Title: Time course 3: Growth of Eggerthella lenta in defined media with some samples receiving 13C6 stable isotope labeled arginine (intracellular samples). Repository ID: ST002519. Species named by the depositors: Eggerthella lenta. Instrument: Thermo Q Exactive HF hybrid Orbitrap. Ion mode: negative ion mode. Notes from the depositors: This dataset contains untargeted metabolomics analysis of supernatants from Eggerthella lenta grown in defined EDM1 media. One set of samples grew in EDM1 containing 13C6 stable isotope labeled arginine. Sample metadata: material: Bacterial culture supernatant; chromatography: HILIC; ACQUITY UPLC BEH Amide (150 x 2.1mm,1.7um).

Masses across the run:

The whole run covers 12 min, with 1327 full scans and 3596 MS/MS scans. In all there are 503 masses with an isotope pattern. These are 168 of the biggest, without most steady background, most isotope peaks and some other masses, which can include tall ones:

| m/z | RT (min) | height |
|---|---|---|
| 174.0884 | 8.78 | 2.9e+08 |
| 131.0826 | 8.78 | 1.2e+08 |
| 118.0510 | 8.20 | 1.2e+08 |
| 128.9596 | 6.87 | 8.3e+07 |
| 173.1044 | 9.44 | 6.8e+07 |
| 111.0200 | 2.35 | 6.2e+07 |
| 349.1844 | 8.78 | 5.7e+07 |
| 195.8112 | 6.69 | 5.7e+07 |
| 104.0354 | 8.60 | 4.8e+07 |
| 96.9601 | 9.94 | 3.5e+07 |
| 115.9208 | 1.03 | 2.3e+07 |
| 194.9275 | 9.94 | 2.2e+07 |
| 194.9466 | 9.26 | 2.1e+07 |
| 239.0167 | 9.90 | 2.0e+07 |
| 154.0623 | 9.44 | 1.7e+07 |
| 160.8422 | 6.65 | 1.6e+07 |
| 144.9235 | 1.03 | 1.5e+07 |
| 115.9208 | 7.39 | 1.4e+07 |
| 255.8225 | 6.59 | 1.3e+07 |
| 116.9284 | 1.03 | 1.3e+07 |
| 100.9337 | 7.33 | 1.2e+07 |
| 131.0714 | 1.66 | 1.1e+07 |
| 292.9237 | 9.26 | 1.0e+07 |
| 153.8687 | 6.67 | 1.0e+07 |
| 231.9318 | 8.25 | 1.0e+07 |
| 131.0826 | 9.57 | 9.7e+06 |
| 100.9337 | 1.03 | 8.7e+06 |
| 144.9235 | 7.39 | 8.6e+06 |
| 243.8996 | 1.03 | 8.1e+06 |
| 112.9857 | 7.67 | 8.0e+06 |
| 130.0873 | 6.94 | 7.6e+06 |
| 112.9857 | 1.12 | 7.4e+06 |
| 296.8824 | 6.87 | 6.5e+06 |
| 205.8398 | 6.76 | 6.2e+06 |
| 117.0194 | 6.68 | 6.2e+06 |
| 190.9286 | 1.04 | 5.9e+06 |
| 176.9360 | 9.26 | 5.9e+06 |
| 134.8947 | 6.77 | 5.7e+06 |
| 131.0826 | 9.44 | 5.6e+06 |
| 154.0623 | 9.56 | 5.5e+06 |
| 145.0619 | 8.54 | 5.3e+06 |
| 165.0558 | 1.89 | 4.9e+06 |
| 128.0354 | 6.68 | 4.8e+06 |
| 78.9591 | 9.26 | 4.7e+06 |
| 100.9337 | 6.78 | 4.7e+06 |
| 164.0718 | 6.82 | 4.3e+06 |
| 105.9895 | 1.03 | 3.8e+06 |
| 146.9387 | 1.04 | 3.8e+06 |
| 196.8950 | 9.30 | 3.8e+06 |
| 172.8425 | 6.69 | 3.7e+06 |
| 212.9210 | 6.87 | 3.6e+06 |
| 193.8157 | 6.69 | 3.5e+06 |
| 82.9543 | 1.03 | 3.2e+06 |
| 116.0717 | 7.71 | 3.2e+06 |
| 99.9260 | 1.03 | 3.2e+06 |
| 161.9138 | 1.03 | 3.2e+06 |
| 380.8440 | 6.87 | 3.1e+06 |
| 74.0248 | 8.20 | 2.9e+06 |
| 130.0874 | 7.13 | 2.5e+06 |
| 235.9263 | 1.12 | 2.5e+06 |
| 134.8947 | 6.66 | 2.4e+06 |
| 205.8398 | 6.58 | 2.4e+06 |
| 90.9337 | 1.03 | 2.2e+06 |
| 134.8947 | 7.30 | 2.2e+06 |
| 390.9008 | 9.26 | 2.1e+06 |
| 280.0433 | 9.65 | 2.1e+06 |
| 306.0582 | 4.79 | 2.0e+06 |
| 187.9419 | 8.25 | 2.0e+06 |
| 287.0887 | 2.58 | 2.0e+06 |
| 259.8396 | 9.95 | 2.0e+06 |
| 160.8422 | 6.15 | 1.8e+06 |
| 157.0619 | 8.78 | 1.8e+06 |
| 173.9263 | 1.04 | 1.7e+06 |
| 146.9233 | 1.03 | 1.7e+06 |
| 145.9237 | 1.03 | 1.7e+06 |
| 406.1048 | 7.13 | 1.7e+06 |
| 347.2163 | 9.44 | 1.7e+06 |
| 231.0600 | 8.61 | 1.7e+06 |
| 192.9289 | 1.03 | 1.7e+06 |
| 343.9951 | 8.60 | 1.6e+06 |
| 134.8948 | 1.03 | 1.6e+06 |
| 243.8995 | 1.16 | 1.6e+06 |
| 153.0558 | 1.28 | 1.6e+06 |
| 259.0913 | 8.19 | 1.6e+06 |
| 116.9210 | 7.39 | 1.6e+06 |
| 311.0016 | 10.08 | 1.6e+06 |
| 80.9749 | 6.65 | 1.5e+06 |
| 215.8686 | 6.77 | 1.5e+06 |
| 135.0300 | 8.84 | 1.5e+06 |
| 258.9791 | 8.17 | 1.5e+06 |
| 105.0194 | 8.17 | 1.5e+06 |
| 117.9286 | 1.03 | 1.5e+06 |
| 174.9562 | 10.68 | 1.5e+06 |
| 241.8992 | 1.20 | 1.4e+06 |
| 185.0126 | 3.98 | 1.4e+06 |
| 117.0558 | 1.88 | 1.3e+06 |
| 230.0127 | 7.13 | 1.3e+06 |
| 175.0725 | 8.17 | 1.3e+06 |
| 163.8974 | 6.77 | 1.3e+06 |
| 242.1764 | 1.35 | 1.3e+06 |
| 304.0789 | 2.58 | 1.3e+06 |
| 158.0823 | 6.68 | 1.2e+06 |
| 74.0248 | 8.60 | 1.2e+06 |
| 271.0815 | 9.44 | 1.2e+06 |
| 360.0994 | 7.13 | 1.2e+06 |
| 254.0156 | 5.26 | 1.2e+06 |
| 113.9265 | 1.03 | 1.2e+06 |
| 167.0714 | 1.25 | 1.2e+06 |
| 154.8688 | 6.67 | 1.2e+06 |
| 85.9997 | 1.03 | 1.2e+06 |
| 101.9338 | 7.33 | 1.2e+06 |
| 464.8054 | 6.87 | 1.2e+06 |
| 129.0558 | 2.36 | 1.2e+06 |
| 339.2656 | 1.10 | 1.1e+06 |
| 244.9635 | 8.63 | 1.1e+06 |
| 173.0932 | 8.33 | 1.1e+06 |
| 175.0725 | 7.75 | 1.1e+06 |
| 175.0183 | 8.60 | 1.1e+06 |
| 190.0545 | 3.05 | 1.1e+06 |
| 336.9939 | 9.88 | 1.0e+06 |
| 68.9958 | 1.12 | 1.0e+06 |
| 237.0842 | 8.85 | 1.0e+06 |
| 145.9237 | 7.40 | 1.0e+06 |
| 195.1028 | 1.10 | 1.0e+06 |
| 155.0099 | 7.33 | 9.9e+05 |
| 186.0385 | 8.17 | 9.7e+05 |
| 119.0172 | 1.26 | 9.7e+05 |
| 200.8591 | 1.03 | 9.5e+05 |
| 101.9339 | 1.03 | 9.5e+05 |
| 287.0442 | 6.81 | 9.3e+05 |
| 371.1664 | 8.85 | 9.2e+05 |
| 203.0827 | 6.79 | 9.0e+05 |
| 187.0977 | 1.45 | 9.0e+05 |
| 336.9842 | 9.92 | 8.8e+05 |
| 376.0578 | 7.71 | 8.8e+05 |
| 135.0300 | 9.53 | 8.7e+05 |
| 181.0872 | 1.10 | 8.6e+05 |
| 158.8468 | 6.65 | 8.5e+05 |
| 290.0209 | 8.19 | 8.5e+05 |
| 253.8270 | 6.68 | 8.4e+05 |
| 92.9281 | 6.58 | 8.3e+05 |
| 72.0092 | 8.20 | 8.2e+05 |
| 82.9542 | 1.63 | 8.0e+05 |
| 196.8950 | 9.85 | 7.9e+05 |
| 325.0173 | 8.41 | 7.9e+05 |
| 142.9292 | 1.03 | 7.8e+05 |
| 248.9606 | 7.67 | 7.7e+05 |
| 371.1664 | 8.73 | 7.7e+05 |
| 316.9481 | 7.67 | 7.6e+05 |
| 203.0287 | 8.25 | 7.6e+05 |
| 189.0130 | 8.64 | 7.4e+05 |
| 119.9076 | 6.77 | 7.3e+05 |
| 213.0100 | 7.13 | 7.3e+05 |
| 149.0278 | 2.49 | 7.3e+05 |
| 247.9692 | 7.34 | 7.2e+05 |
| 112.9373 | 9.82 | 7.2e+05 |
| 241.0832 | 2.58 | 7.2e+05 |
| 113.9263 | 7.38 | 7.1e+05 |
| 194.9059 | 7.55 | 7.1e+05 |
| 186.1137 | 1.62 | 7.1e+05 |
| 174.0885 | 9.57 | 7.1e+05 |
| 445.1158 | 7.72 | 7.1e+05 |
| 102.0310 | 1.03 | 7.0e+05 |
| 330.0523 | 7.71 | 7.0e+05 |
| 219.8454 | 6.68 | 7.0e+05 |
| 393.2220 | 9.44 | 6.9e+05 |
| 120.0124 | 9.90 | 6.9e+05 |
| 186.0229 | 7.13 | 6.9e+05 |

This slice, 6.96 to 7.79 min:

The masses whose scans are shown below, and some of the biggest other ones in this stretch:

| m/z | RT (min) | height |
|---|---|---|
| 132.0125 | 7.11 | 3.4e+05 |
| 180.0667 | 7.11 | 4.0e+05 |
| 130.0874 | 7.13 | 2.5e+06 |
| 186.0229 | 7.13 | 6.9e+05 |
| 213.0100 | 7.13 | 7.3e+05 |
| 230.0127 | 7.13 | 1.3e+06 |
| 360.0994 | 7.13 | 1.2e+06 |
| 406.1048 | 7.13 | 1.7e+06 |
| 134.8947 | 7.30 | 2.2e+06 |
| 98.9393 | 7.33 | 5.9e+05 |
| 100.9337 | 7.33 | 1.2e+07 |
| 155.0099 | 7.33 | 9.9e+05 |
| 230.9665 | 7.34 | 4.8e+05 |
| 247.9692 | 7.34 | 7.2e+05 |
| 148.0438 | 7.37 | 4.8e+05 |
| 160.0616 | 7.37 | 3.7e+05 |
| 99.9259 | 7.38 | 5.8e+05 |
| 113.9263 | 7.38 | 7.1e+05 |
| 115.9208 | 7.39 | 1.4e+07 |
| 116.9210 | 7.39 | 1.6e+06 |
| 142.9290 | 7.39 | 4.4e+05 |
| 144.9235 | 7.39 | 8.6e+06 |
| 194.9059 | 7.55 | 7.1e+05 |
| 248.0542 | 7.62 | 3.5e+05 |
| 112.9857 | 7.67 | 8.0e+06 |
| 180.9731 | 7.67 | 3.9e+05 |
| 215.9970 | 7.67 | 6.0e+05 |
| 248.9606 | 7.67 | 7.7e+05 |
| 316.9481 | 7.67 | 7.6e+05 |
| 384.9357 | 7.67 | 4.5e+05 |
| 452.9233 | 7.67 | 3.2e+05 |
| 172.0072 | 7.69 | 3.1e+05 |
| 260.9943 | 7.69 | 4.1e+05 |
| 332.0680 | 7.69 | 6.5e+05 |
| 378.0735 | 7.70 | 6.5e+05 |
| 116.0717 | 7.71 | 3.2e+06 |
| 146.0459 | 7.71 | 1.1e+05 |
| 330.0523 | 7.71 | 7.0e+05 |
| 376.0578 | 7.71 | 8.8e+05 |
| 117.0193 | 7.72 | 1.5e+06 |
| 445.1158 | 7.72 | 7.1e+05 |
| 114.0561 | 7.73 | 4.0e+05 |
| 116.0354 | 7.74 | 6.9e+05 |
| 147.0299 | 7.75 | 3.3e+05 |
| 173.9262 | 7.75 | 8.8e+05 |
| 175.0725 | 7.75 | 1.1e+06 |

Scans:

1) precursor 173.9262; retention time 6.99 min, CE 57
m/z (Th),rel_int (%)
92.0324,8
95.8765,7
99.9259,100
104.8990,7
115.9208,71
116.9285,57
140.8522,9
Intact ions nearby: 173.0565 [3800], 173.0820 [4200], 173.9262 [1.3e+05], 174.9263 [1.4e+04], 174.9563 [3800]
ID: Likely metal adduct ion.

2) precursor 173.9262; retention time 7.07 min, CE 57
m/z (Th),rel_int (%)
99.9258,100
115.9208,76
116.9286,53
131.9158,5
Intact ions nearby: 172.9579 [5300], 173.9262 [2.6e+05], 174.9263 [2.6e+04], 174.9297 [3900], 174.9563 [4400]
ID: Likely metal adduct ion.

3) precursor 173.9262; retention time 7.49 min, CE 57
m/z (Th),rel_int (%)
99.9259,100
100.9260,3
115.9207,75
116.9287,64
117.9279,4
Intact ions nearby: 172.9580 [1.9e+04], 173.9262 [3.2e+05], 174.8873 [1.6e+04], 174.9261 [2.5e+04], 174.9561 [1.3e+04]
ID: Likely metal adduct ion.

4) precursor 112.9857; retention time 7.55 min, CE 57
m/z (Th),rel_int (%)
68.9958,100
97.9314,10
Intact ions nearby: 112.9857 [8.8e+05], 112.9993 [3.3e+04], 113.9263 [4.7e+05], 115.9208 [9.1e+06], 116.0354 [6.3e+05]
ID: Mass differences fit CO2 to 68.9958. [M-H]- of C2HF3O2; best candidate, uncertain: Trifluoroacetic acid, O=C(O)C(F)(F)F. Class: Carboxylic acids and derivatives.
Candidates for C2HF3O2 [M-H]-, with the chance of each: Trifluoroacetic acid, O=C(O)C(F)(F)F, p=0.67 | 2,2-difluoro-2-hydroxyacetyl fluoride, O=C(F)C(O)(F)F, p=0.07 | 3,3,4-trifluorodioxetane, FC1OOC1(F)F, p=0.05 | something else, p=0.21

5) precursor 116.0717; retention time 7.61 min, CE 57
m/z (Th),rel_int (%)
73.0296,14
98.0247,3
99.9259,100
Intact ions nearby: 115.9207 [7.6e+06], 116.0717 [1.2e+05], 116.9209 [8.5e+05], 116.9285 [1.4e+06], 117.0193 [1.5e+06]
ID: Tentative composition C5H10NO2-. Possibly formed in the source. Much of the strong signal is not assigned to this ion. The spectrum may be mixed.

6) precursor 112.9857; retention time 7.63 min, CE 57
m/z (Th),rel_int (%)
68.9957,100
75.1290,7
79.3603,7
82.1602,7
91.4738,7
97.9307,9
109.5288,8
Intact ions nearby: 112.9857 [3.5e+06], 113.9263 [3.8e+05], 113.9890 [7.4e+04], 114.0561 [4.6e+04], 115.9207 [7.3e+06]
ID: Mass differences fit CO2 to 68.9957. [M-H]- of C2HF3O2, probably Trifluoroacetic acid, O=C(O)C(F)(F)F. Class: Carboxylic acids and derivatives.
Candidates for C2HF3O2 [M-H]-, with the chance of each: Trifluoroacetic acid, O=C(O)C(F)(F)F, p=0.82 | something else, p=0.18

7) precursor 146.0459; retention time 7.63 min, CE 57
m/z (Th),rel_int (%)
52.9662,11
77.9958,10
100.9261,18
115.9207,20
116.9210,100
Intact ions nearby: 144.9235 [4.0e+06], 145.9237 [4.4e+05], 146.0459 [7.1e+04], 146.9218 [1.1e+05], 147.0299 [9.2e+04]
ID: Tentative composition C5H8NO4-. Much of the strong signal is not assigned to this ion. The spectrum may be mixed.

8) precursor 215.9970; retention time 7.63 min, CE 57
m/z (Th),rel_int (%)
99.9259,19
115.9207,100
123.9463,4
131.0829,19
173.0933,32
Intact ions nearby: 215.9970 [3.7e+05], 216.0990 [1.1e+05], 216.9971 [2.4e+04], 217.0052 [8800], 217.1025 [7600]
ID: Likely inorganic or metal-containing ion.

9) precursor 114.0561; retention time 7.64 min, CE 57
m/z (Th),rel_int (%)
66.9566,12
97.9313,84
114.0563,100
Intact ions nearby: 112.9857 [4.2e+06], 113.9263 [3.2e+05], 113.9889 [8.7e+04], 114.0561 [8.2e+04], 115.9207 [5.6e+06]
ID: Tentative composition C5H8NO2-. This ion alone may not settle the call. The spectrum may be mixed.

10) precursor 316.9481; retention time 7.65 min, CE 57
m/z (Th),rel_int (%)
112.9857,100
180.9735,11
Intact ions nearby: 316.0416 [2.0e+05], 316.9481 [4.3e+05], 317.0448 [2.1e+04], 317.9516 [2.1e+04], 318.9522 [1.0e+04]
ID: Probably not a sample metabolite as such: salt cluster ion, C5HO6F6Na2-.

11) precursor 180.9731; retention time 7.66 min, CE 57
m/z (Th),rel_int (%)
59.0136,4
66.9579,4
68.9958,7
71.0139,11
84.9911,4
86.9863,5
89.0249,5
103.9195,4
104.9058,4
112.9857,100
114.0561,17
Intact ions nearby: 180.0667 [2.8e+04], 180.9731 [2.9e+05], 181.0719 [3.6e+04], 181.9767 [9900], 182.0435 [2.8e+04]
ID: Appears at about the same time as scan 6, and together they fit one molecule, C2HF3O2, as [M-H]- there and [M-H+HCOONa]- here. [M-H+HCOONa]- of C2HF3O2, probably Trifluoroacetic acid, O=C(O)C(F)(F)F. This ion alone may not settle the call.

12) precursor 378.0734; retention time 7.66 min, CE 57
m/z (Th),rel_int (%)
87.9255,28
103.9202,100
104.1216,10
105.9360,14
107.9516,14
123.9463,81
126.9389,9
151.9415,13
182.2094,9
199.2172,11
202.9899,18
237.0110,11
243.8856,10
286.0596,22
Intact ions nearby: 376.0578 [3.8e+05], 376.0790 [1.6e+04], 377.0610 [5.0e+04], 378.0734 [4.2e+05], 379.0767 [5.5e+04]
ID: Likely inorganic or metal-containing ion.

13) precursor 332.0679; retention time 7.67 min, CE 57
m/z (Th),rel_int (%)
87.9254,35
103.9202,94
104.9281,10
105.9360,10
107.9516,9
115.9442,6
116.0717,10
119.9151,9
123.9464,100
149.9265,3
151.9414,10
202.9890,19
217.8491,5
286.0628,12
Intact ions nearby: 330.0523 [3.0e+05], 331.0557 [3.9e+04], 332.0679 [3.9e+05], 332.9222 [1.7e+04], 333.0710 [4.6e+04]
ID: Likely inorganic or metal-containing ion.

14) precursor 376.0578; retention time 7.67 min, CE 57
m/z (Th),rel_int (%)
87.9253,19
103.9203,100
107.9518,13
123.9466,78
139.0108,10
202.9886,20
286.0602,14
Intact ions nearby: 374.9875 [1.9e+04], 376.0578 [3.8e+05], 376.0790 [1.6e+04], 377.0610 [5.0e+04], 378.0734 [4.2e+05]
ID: Likely inorganic or metal-containing ion.

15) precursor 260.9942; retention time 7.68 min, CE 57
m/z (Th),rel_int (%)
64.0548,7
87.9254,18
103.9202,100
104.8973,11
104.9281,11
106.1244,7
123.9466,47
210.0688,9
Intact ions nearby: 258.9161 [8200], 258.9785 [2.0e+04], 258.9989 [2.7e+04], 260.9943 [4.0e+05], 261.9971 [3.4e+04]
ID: Likely inorganic or metal-containing ion.

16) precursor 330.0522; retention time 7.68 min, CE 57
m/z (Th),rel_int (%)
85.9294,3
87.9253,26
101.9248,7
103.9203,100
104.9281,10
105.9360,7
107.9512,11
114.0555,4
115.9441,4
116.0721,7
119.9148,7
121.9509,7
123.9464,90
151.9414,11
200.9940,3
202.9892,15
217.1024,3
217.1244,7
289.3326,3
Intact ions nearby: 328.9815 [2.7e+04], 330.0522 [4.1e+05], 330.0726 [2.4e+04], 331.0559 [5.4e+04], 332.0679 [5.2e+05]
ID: Likely inorganic or metal-containing ion.

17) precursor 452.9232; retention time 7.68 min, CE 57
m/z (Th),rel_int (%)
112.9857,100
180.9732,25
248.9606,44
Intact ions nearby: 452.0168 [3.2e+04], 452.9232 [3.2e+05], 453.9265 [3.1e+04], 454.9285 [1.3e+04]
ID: Likely inorganic or metal-containing ion.

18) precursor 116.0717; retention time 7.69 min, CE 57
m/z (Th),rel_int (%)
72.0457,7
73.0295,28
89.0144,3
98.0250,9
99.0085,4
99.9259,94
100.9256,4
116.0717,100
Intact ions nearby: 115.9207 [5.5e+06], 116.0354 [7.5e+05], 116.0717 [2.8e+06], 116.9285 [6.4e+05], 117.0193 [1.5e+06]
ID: Ion C5H10NO2-, likely [M-H]- of C5H11NO2; structure open. The spectrum may be mixed.

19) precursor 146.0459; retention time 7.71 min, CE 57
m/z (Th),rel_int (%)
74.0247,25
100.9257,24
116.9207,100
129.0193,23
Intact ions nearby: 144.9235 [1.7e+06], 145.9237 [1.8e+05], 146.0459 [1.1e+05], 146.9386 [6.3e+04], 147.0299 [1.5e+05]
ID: Ion C5H8NO4-, likely [M-H]- of C5H9NO4; structure open. Much of the strong signal is not assigned to this ion. The spectrum may be mixed.

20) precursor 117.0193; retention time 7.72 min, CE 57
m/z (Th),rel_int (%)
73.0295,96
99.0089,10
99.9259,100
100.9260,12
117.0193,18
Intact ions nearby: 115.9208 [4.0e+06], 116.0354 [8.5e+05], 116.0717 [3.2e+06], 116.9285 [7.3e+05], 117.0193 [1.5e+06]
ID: Mass differences fit CO2 to 73.0295. [M-H]- of C4H6O4, probably Succinic acid, O=C(O)CCC(=O)O. The spectrum may be mixed.

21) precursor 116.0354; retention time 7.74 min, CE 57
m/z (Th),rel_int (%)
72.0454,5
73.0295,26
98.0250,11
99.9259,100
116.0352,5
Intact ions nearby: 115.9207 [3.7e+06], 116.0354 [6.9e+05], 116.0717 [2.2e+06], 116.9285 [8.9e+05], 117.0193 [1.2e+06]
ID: Ion formula C4H6NO3-; adduct and structure open. The spectrum may be mixed.

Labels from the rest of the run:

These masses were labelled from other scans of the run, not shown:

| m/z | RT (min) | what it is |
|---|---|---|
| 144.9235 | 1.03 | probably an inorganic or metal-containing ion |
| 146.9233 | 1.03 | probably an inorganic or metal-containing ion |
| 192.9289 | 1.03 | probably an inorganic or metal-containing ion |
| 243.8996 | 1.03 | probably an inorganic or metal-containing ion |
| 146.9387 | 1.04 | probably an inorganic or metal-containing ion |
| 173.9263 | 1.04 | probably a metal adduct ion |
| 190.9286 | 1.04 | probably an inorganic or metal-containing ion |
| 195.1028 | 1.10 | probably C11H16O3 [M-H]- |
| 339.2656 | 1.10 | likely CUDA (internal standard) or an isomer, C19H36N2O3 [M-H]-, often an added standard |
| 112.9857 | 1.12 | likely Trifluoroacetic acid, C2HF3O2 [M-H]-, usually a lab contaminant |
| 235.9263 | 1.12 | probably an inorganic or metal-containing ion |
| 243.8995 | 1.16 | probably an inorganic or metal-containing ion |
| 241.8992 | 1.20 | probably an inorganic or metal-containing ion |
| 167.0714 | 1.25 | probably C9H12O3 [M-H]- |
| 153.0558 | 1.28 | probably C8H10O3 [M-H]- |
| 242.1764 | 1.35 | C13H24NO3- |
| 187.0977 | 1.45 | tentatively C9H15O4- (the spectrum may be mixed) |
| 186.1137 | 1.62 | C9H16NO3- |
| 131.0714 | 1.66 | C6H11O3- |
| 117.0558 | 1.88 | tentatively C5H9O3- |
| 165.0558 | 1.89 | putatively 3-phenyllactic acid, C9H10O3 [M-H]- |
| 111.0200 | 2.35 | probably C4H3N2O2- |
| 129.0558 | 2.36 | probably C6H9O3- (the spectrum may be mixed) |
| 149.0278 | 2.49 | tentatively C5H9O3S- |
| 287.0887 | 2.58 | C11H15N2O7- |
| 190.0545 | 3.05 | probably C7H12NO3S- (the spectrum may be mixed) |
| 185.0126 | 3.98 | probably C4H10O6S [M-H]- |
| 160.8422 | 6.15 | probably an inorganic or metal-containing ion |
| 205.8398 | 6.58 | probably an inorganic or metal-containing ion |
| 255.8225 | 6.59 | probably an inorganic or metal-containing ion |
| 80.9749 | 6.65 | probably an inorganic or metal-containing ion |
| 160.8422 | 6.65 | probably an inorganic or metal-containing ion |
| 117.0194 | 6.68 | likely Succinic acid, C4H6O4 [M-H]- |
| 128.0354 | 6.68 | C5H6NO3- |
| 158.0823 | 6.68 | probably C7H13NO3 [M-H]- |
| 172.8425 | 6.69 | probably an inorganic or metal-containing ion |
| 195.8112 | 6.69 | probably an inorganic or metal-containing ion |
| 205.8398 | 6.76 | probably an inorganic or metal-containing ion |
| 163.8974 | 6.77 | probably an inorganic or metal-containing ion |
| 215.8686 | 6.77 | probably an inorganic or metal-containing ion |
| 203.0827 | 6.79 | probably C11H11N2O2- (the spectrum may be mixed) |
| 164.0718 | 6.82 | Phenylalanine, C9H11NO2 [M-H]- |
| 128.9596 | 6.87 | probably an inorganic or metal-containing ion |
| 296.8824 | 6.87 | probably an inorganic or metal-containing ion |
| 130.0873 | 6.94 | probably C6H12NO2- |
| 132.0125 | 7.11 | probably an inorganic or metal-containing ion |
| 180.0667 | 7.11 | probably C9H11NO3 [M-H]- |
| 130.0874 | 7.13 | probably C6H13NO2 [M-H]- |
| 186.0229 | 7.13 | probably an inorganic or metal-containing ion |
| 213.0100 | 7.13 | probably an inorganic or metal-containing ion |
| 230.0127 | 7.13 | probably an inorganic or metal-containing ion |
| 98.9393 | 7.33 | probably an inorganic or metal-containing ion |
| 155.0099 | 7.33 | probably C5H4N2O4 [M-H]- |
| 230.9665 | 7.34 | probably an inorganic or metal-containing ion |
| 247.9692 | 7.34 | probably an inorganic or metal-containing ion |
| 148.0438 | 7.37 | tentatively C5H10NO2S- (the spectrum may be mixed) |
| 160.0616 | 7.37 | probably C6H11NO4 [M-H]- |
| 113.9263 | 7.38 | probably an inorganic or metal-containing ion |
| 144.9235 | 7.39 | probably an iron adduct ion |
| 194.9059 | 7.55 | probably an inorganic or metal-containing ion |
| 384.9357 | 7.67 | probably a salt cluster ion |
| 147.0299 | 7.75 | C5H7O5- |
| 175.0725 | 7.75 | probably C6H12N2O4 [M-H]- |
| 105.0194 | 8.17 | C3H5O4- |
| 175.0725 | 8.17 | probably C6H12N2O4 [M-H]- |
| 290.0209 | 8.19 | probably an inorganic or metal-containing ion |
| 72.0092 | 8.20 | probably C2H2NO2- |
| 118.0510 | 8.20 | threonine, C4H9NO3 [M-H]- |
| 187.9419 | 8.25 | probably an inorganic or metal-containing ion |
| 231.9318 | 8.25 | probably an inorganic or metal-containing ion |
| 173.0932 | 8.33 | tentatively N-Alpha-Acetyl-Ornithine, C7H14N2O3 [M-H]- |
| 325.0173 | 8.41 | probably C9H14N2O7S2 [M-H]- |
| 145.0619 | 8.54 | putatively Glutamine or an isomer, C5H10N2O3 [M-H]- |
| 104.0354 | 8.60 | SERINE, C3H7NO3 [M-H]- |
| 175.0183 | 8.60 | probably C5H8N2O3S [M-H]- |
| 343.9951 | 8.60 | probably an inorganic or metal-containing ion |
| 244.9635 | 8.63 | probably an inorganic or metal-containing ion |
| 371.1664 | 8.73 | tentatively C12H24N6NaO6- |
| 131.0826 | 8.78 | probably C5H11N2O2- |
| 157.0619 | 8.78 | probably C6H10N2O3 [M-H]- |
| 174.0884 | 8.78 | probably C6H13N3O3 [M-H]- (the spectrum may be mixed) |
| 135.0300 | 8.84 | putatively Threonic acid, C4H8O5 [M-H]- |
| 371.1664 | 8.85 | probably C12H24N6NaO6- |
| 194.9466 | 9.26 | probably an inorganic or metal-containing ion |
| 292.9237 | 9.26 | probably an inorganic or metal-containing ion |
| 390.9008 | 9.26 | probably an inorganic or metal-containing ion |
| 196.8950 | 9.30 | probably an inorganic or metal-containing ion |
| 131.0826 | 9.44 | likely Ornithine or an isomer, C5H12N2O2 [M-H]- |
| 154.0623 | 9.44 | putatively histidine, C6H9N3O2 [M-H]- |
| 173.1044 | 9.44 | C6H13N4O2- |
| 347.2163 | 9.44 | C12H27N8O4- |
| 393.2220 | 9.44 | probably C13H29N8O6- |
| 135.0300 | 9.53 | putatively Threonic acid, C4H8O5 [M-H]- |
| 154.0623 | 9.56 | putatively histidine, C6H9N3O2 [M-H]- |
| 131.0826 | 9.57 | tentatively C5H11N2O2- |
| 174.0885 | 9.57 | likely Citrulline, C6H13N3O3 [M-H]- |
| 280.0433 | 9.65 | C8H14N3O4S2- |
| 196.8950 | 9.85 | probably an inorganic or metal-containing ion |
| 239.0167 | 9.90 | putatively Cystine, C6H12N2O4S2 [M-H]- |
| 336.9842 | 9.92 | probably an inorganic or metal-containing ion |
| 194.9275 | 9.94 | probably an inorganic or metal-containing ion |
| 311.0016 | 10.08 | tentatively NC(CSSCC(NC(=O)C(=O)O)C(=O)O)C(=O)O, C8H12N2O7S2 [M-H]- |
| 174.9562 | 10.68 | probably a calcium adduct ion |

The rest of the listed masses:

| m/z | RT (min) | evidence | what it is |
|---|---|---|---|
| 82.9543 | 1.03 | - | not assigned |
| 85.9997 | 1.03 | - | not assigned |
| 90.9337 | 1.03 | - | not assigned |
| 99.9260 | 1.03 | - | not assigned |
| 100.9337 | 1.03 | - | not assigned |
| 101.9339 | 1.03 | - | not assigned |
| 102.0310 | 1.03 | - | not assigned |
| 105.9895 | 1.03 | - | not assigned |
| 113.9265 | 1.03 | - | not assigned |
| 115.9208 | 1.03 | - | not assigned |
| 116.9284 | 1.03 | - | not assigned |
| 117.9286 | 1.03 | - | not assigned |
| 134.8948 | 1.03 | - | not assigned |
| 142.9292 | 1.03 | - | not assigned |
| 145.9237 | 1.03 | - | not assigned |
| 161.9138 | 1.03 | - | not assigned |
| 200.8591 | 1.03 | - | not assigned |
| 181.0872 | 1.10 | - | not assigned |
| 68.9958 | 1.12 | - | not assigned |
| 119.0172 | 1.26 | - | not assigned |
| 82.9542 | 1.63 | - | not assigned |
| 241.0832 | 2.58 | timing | probably [M-H]- of the molecule that gives 287.0887 (C10H14N2O5) |
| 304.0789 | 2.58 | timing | probably [M+NO3]- of the molecule that gives 287.0887 (C10H14N2O5) |
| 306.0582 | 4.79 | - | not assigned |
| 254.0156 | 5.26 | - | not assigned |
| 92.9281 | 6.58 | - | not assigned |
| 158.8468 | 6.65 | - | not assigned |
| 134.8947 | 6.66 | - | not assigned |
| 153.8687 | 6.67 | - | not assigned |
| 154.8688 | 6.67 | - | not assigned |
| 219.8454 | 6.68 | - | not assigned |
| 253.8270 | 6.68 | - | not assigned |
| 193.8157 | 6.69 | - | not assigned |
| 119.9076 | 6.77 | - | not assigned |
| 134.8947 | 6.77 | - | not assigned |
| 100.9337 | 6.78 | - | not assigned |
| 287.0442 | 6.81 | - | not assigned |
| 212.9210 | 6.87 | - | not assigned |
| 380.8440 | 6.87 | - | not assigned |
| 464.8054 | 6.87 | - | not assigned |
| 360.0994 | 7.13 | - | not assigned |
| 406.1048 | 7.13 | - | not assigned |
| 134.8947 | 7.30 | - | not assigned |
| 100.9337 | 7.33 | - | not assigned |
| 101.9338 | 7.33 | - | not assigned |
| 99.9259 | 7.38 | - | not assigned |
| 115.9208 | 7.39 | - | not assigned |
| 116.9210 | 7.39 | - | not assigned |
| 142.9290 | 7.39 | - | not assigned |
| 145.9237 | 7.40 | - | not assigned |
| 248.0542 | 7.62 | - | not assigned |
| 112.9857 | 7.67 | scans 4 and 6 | likely Trifluoroacetic acid, C2HF3O2 [M-H]-, usually a lab contaminant |
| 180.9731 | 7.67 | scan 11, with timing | probably [M-H+HCOONa]- of the molecule that gives 112.9857 (likely Trifluoroacetic acid), usually a lab contaminant |
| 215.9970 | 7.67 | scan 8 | probably an inorganic or metal-containing ion |
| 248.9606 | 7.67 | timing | probably [2M+Na-2H]- of the molecule that gives 112.9857 (likely Trifluoroacetic acid), usually a lab contaminant |
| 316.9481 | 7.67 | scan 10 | probably a salt cluster ion |
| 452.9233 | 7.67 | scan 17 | probably an inorganic or metal-containing ion |
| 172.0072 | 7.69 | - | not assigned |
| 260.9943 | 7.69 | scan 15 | probably an inorganic or metal-containing ion |
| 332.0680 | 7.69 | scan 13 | probably an inorganic or metal-containing ion |
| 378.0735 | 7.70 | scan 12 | probably an inorganic or metal-containing ion |
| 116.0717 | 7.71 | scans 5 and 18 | probably C5H11NO2 [M-H]- (the spectrum may be mixed) |
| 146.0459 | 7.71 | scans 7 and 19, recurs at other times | probably C5H9NO4 [M-H]- (the spectrum may be mixed) (perhaps background, or a peak's tail) |
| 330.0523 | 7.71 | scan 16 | probably an inorganic or metal-containing ion |
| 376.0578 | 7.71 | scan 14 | probably an inorganic or metal-containing ion |
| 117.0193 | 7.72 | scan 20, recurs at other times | likely Succinic acid, C4H6O4 [M-H]- (the spectrum may be mixed) (perhaps background, or a peak's tail) |
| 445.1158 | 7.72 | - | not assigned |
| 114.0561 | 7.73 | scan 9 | tentatively C5H8NO2- (the spectrum may be mixed) |
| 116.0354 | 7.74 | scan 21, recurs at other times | probably C4H6NO3- (the spectrum may be mixed) (perhaps background, or a peak's tail) |
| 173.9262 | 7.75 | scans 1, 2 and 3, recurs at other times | probably a metal adduct ion (perhaps background, or a peak's tail) |
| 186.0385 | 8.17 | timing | probably [M-H+HCOONa]- of the molecule that gives 118.0510 (threonine) |
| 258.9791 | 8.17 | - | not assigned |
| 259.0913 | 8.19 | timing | probably [2M+Na-2H]- of the molecule that gives 118.0510 (threonine) |
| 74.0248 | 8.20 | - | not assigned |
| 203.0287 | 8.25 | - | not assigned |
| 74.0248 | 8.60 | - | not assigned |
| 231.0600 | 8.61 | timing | probably [2M+Na-2H]- of the molecule that gives 104.0354 (SERINE) |
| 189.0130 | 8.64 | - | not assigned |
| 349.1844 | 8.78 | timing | probably [2M-H]- of the molecule that gives 174.0884 (C6H13N3O3) |
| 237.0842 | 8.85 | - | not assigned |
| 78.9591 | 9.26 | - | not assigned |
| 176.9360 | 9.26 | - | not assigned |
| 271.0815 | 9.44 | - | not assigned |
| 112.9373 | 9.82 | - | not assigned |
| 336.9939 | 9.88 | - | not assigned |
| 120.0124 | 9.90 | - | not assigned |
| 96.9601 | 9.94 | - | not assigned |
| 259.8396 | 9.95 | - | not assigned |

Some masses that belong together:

- At 2.58 min, 3 masses probably come from one molecule, C10H14N2O5: 287.0887 [M+HCOO]-, 241.0832 [M-H]- and 304.0789 [M+NO3]-.
- At 7.67 min, 3 masses probably come from one molecule, likely Trifluoroacetic acid (C2HF3O2), usually a lab contaminant: 112.9857 [M-H]-, 180.9731 [M-H+HCOONa]- and 248.9606 [2M+Na-2H]-.
- At 8.20 min, 3 masses probably come from one molecule, threonine (C4H9NO3): 118.0510 [M-H]-, 186.0385 [M-H+HCOONa]- and 259.0913 [2M+Na-2H]-.
- At 8.60 min, 2 masses probably come from one molecule, SERINE (C3H7NO3): 104.0354 [M-H]- and 231.0600 [2M+Na-2H]-.
- At 8.78 min, 2 masses probably come from one molecule, C6H13N3O3: 174.0884 [M-H]- and 349.1844 [2M-H]-.